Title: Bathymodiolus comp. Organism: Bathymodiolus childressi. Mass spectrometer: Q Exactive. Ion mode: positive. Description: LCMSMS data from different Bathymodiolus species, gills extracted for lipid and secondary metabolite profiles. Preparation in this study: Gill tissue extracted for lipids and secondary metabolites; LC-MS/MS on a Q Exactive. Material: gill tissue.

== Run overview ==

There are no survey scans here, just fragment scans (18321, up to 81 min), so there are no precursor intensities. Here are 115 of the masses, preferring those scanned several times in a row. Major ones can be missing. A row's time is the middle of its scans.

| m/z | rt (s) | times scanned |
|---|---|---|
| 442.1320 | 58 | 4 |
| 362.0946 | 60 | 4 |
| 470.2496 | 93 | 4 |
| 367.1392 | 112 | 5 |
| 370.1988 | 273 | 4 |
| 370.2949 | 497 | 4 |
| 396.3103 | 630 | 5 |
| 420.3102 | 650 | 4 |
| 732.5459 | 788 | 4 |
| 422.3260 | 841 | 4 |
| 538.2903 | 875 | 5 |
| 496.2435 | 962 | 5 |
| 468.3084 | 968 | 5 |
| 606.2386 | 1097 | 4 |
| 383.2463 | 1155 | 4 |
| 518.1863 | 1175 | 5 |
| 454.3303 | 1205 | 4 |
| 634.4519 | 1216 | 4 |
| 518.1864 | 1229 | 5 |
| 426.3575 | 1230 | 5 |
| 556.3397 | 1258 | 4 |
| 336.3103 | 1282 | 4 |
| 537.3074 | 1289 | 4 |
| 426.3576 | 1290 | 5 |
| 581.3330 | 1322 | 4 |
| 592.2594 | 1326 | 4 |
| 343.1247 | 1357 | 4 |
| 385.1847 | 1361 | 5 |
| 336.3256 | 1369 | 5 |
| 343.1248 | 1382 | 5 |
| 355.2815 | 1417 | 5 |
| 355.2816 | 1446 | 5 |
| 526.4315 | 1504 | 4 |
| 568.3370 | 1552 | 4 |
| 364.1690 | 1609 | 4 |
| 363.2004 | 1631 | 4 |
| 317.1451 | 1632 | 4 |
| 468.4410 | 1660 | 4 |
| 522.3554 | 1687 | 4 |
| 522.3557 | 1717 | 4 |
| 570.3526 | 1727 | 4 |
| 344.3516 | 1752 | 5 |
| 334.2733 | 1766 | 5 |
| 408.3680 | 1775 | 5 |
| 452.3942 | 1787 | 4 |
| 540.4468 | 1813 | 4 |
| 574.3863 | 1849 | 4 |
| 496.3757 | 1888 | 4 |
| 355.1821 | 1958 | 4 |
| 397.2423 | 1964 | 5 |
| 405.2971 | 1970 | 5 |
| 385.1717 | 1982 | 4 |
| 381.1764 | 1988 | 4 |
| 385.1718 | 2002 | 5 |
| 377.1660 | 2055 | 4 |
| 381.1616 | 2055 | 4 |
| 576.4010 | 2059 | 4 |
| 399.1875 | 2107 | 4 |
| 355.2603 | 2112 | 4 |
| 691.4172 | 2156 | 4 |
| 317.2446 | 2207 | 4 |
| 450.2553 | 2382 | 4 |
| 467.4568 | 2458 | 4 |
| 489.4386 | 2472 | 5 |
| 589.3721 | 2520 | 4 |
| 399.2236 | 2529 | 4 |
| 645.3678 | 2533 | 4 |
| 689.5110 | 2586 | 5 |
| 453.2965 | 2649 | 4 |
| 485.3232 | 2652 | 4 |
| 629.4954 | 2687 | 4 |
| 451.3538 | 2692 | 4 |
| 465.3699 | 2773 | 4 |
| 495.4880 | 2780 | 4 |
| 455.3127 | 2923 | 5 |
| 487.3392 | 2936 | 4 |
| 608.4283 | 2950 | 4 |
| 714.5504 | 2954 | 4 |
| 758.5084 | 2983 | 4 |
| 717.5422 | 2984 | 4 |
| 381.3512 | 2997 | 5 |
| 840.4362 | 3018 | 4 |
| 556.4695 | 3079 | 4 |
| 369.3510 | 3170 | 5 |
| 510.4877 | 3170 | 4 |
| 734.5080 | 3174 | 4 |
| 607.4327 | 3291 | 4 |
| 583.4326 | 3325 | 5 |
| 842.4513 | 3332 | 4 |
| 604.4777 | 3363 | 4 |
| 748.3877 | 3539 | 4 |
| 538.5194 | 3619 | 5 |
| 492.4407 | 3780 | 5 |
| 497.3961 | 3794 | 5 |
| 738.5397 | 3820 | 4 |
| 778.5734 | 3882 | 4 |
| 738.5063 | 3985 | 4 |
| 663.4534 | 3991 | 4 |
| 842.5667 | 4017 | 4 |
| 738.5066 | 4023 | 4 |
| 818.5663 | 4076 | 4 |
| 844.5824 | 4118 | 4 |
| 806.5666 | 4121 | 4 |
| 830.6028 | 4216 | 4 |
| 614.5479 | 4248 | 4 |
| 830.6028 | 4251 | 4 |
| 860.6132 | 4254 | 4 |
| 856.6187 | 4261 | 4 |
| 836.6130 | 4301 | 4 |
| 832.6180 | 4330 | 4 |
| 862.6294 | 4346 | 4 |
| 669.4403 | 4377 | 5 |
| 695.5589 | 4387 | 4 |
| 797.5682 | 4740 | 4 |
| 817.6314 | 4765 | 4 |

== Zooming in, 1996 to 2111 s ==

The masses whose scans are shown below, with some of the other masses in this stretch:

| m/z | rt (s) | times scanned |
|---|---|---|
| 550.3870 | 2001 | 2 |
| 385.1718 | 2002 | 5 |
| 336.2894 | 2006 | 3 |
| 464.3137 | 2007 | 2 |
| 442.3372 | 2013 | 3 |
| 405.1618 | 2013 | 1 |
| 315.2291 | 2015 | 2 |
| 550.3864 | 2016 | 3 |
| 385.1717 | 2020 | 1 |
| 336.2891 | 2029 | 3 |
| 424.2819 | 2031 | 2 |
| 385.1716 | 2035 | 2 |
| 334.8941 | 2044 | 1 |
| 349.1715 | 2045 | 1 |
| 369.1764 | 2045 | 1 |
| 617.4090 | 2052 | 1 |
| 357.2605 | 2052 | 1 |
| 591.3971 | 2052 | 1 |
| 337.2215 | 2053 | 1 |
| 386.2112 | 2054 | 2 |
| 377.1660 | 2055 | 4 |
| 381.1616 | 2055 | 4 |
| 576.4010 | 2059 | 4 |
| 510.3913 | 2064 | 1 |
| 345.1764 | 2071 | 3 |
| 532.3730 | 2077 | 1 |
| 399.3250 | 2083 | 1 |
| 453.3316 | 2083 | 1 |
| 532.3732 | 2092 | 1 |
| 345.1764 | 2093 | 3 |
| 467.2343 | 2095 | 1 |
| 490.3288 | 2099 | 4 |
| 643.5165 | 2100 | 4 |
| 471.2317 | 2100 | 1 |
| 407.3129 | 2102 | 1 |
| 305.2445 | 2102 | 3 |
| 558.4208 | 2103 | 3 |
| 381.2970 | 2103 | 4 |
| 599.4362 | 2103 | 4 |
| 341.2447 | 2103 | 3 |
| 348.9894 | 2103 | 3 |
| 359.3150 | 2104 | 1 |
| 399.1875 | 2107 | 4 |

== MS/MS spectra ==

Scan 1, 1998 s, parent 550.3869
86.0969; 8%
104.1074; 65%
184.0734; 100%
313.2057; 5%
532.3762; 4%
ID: Level 3: LPC 20:1 | C28H56NO7P | [M+H]+.

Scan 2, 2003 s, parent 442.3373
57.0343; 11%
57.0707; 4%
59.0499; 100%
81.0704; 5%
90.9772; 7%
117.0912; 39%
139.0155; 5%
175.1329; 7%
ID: [M+NH4]+ of C21H44O8: PPG (7), CC(O)COC(C)COC(C)COC(C)COC(C)COC(C)COC(C)CO, or an isomer much like it. (p = 0.93). Likely class: Organooxygen compounds.
Candidates for C21H44O8 [M+NH4]+, with the chance of each:
PPG (7), CC(O)COC(C)COC(C)COC(C)COC(C)COC(C)COC(C)CO: 34%
CC(O)COCC(C)OCC(C)OCC(C)OCC(C)OCC(C)OCC(C)O: 6%
not listed: 60%

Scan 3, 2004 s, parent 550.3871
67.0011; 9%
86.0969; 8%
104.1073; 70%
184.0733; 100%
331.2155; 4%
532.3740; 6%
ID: Level 3: LPC 20:1 | C28H56NO7P | [M+H]+.

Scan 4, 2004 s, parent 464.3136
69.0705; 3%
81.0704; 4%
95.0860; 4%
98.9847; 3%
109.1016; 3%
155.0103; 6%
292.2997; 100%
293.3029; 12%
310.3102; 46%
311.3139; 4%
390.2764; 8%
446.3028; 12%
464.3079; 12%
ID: Likely formula C23H46NO6P ([M+H]+, ion C23H47NO6P+). (p = 0.97). Likely class: Glycerophospholipids.
Candidates for C23H46NO6P [M+H]+, with the chance of each:
CCCCCC=CCC=CCCCCCCCCNCCOP(=O)(O)OCC(O)CO (in silico): 13%
not listed: 87%

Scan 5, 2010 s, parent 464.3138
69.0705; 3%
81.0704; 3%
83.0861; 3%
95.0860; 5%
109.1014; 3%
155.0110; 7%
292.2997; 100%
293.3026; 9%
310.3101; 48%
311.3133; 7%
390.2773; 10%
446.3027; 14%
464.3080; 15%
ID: Likely formula C23H46NO6P ([M+H]+, ion C23H47NO6P+). (p = 0.97).
Candidates for C23H46NO6P [M+H]+, with the chance of each:
CCCCCC=CCC=CCCCCCCCCNCCOP(=O)(O)OCC(O)CO (in silico): 13%
not listed: 87%

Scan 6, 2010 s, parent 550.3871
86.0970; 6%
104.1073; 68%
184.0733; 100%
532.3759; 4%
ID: [M+H]+ of LPC 20:1, C28H56NO7P (rule-based lipid annotation).

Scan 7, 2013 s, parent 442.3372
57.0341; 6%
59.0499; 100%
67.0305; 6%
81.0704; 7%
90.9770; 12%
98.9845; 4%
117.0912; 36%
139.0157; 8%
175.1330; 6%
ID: [M+NH4]+ of C21H44O8: PPG (7), CC(O)COC(C)COC(C)COC(C)COC(C)COC(C)COC(C)CO, or an isomer much like it. (p = 0.92). Likely class: Organooxygen compounds.
Candidates for C21H44O8 [M+NH4]+, with the chance of each:
PPG (7), CC(O)COC(C)COC(C)COC(C)COC(C)COC(C)COC(C)CO: 34%
CC(O)COCC(C)OCC(C)OCC(C)OCC(C)OCC(C)OCC(C)O: 6%
not listed: 60%

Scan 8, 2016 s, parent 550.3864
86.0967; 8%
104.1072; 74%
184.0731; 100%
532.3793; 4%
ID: [M+H]+ of LPC 20:1, C28H56NO7P (rule-based lipid annotation).

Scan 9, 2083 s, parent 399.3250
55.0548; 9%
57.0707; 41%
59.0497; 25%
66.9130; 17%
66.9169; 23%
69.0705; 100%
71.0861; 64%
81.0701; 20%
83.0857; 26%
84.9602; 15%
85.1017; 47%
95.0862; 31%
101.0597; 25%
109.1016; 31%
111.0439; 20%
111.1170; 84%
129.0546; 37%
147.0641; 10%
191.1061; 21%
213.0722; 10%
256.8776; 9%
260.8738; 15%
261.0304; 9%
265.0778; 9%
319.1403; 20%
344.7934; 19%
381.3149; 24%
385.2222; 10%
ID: Tentative composition C27H43O2+. (p = 0.81)

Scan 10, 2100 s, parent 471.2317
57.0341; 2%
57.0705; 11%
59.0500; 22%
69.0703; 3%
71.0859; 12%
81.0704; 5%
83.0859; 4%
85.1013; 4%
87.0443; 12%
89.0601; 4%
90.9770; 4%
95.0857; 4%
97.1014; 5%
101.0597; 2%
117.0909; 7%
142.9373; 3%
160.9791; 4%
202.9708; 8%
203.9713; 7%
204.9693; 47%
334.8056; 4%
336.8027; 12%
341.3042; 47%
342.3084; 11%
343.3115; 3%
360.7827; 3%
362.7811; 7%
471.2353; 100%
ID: Fragments with one fitting formula: 117.0909 C6H13O2+, 97.1014 C7H13+, 87.0443 C4H7O2+, 71.0859 C5H11+, 57.0705 C4H9+.

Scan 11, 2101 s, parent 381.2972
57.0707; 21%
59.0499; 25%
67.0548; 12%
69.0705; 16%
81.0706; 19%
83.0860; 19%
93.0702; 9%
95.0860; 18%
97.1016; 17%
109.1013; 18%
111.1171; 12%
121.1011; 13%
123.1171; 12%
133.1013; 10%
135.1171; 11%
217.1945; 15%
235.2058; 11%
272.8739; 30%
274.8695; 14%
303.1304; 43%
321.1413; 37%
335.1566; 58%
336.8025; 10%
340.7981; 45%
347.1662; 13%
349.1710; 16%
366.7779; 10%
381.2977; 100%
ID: Ion formula C21H42NaO4+; adduct and structure open. A better scan would help confirm this.

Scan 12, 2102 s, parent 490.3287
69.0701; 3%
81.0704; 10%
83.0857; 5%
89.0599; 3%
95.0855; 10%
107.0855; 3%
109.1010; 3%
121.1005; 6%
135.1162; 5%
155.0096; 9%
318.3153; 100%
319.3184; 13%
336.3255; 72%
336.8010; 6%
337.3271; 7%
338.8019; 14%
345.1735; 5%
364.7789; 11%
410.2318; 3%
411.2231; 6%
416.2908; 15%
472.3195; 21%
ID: A weak lead: LPE O-20:3, C25H48NO6P, [M+H]+. (p = 0.89)

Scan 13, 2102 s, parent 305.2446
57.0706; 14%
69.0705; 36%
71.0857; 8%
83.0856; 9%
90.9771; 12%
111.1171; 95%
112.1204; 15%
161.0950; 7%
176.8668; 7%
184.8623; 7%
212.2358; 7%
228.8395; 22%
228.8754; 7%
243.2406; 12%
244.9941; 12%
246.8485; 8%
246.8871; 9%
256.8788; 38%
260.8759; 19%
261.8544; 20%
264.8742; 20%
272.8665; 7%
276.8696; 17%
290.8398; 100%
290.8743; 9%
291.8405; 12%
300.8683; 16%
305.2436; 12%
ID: Fragments with one fitting formula: 111.1171 C8H15+, 83.0856 C6H11+, 71.0857 C5H11+, 69.0705 C5H9+, 57.0706 C4H9+.

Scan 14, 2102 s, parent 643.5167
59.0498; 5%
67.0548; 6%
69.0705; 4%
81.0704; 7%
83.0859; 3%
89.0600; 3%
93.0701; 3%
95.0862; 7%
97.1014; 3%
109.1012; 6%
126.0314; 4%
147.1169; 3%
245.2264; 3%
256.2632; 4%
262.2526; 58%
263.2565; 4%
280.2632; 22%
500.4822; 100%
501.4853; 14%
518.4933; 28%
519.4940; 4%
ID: Tentatively CCCCCCCCCC=CCCC=CC(O)C(COP(=O)(O)CCN)NC(=O)CCCCCCCCCCCCCCC or a related isomer (C36H71N2O5P, [M+H]+). (p = 0.52).
Candidates for C36H71N2O5P [M+H]+, with the chance of each:
CCCCCCCCCC=CCCC=CC(O)C(COP(=O)(O)CCN)NC(=O)CCCCCCCCCCCCCCC: 38%
not listed: 62%

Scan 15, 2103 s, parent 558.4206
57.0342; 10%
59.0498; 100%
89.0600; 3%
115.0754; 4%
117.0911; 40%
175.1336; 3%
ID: Tentatively PPG (9), CC(O)COC(C)COC(C)COC(C)COC(C)COC(C)COC(C)COC(C)COC(C)CO (C27H56O10, [M+NH4]+). (p = 0.58). Likely class: Organooxygen compounds.
Candidates for C27H56O10 [M+NH4]+, with the chance of each:
PPG (9), CC(O)COC(C)COC(C)COC(C)COC(C)COC(C)COC(C)COC(C)COC(C)CO: 58%
not listed: 42%

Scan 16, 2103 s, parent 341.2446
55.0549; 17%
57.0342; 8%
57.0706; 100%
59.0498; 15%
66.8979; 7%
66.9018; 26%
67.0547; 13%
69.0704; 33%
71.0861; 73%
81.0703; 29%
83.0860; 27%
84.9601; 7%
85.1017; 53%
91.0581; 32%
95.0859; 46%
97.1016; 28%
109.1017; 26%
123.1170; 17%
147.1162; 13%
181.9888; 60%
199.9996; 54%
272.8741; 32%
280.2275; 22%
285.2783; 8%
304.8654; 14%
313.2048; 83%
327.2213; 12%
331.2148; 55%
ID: Fragments with one fitting formula: 95.0859 C7H11+, 85.1017 C6H13+, 81.0703 C6H9+, 71.0861 C5H11+, 69.0704 C5H9+.

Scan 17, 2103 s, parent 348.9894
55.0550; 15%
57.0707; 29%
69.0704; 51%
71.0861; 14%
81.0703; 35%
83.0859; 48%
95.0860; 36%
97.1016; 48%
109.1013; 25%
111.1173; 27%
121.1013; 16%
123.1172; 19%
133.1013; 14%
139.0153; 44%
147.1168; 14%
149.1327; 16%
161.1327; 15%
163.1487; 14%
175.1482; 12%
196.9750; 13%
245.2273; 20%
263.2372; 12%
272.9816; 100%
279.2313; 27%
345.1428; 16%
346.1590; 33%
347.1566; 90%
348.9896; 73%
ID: Likely formula C9H18Cl3O4P ([M+Na]+, ion C9H18Cl3NaO4P+).

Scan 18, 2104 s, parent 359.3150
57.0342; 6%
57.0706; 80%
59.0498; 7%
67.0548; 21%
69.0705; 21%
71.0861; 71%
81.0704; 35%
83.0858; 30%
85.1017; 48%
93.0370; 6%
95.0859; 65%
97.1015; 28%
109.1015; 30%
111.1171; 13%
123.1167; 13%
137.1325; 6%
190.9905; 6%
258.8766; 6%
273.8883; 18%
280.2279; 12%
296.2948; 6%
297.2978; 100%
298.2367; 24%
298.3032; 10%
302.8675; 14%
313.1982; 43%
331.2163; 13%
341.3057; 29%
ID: Ion formula C21H43O4+; adduct and structure open. (p = 1.00) Likely class: Glycerolipids.

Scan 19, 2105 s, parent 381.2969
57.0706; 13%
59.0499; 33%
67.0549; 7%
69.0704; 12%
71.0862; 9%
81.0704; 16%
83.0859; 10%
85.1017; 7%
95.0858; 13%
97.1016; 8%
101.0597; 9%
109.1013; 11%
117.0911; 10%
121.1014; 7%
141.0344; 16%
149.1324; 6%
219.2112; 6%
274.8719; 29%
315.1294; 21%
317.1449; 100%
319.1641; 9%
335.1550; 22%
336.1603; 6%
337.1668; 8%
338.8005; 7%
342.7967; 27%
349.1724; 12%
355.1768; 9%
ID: Ion formula C21H42NaO4+; adduct and structure open. A better scan would help confirm this. Much of the strong signal is not assigned to this ion.

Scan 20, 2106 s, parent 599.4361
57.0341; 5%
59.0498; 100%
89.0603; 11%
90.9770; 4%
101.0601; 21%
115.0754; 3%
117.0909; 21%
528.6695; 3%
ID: Tentatively CC(O)COC(C)COC(C)COC(C)COC(C)COCC(C)OCC(C)OCC(C)OCC(C)OCC(C)O or a related isomer (C30H62O11, [M+H]+). (p = 0.52)

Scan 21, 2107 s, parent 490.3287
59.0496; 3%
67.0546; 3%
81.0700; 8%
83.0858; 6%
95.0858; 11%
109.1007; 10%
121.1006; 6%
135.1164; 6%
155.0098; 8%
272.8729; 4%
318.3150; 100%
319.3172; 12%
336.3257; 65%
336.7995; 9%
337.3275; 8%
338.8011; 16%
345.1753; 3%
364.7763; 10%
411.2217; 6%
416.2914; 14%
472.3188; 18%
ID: Ion formula C25H49NO6P+; adduct and structure open.

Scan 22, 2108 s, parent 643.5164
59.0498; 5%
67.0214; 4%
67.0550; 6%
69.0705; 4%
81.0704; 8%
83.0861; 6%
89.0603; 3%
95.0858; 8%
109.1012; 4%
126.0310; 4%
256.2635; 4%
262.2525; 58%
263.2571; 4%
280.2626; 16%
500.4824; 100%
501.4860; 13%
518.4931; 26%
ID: Tentatively CCCCCCCCCC=CCCC=CC(O)C(COP(=O)(O)CCN)NC(=O)CCCCCCCCCCCCCCC or a related isomer (C36H71N2O5P, [M+H]+). (p = 0.52). Likely class: Sphingolipids.
Candidates for C36H71N2O5P [M+H]+, with the chance of each:
CCCCCCCCCC=CCCC=CC(O)C(COP(=O)(O)CCN)NC(=O)CCCCCCCCCCCCCCC: 38%
not listed: 62%

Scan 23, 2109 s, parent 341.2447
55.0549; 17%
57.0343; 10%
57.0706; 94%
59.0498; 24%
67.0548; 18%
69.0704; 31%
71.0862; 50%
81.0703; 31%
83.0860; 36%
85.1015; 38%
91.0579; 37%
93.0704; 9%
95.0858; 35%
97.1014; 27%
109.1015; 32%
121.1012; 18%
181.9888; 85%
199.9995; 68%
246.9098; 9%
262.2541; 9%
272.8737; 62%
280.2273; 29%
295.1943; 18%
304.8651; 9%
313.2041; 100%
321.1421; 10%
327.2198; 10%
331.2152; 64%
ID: Fragments with one fitting formula: 95.0858 C7H11+, 85.1015 C6H13+, 83.0860 C6H11+, 71.0862 C5H11+, 57.0706 C4H9+.

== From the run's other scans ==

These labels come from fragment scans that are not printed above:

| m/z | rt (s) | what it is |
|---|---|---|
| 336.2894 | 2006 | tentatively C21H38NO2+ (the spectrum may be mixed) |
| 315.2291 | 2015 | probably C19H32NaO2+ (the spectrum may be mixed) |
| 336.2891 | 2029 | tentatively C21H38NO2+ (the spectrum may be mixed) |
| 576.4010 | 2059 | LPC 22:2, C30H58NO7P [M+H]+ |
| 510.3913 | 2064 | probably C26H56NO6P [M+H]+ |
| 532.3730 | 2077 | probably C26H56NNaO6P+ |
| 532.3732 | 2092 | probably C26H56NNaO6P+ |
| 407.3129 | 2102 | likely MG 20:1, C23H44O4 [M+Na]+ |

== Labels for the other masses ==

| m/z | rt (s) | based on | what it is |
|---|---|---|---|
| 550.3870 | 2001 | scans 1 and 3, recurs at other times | LPC 20:1, C28H56NO7P [M+H]+ (perhaps background, or a peak's tail) |
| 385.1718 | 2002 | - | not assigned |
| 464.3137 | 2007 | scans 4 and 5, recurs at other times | probably C23H46NO6P [M+H]+ (perhaps background, or a peak's tail) |
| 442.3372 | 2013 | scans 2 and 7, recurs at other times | PPG (7) or an isomer, C21H44O8 [M+NH4]+, usually a lab contaminant (perhaps background, or a peak's tail) |
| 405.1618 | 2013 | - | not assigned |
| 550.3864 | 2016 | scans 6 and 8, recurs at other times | LPC 20:1, C28H56NO7P [M+H]+ (perhaps background, or a peak's tail) |
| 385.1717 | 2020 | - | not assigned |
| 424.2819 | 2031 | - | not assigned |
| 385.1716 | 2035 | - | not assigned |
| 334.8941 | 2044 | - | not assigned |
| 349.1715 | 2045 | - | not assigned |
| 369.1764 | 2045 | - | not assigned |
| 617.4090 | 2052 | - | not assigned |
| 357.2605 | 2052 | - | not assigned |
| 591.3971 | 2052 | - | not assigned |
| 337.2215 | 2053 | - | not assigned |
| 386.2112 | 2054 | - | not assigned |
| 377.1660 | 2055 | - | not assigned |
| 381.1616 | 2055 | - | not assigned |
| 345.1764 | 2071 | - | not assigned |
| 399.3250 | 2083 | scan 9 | tentatively C27H43O2+ |
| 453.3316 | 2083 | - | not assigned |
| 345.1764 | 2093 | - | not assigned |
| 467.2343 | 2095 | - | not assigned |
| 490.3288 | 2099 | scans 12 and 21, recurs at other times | tentatively LPE O-20:3, C25H48NO6P [M+H]+ (perhaps background, or a peak's tail) |
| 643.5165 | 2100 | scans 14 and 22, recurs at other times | tentatively CCCCCCCCCC=CCCC=CC(O)C(COP(=O)(O)CCN)NC(=O)CCCCCCCCCCCCCCC or an isomer, C36H71N2O5P [M+H]+ (perhaps background, or a peak's tail) |
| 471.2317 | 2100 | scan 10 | not assigned |
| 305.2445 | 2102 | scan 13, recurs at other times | not assigned (perhaps background, or a peak's tail) |
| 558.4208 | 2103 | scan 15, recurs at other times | tentatively PPG (9), C27H56O10 [M+NH4]+, usually a lab contaminant (perhaps background, or a peak's tail) |
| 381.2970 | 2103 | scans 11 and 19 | probably C21H42NaO4+ |
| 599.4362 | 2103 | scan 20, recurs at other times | tentatively CC(O)COC(C)COC(C)COC(C)COC(C)COCC(C)OCC(C)OCC(C)OCC(C)OCC(C)O or an isomer, C30H62O11 [M+H]+, usually a lab contaminant (perhaps background, or a peak's tail) |
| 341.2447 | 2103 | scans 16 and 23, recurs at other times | not assigned (perhaps background, or a peak's tail) |
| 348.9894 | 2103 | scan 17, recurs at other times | probably C9H18Cl3O4P [M+Na]+ (perhaps background, or a peak's tail) |
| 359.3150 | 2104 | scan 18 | C21H43O4+ |
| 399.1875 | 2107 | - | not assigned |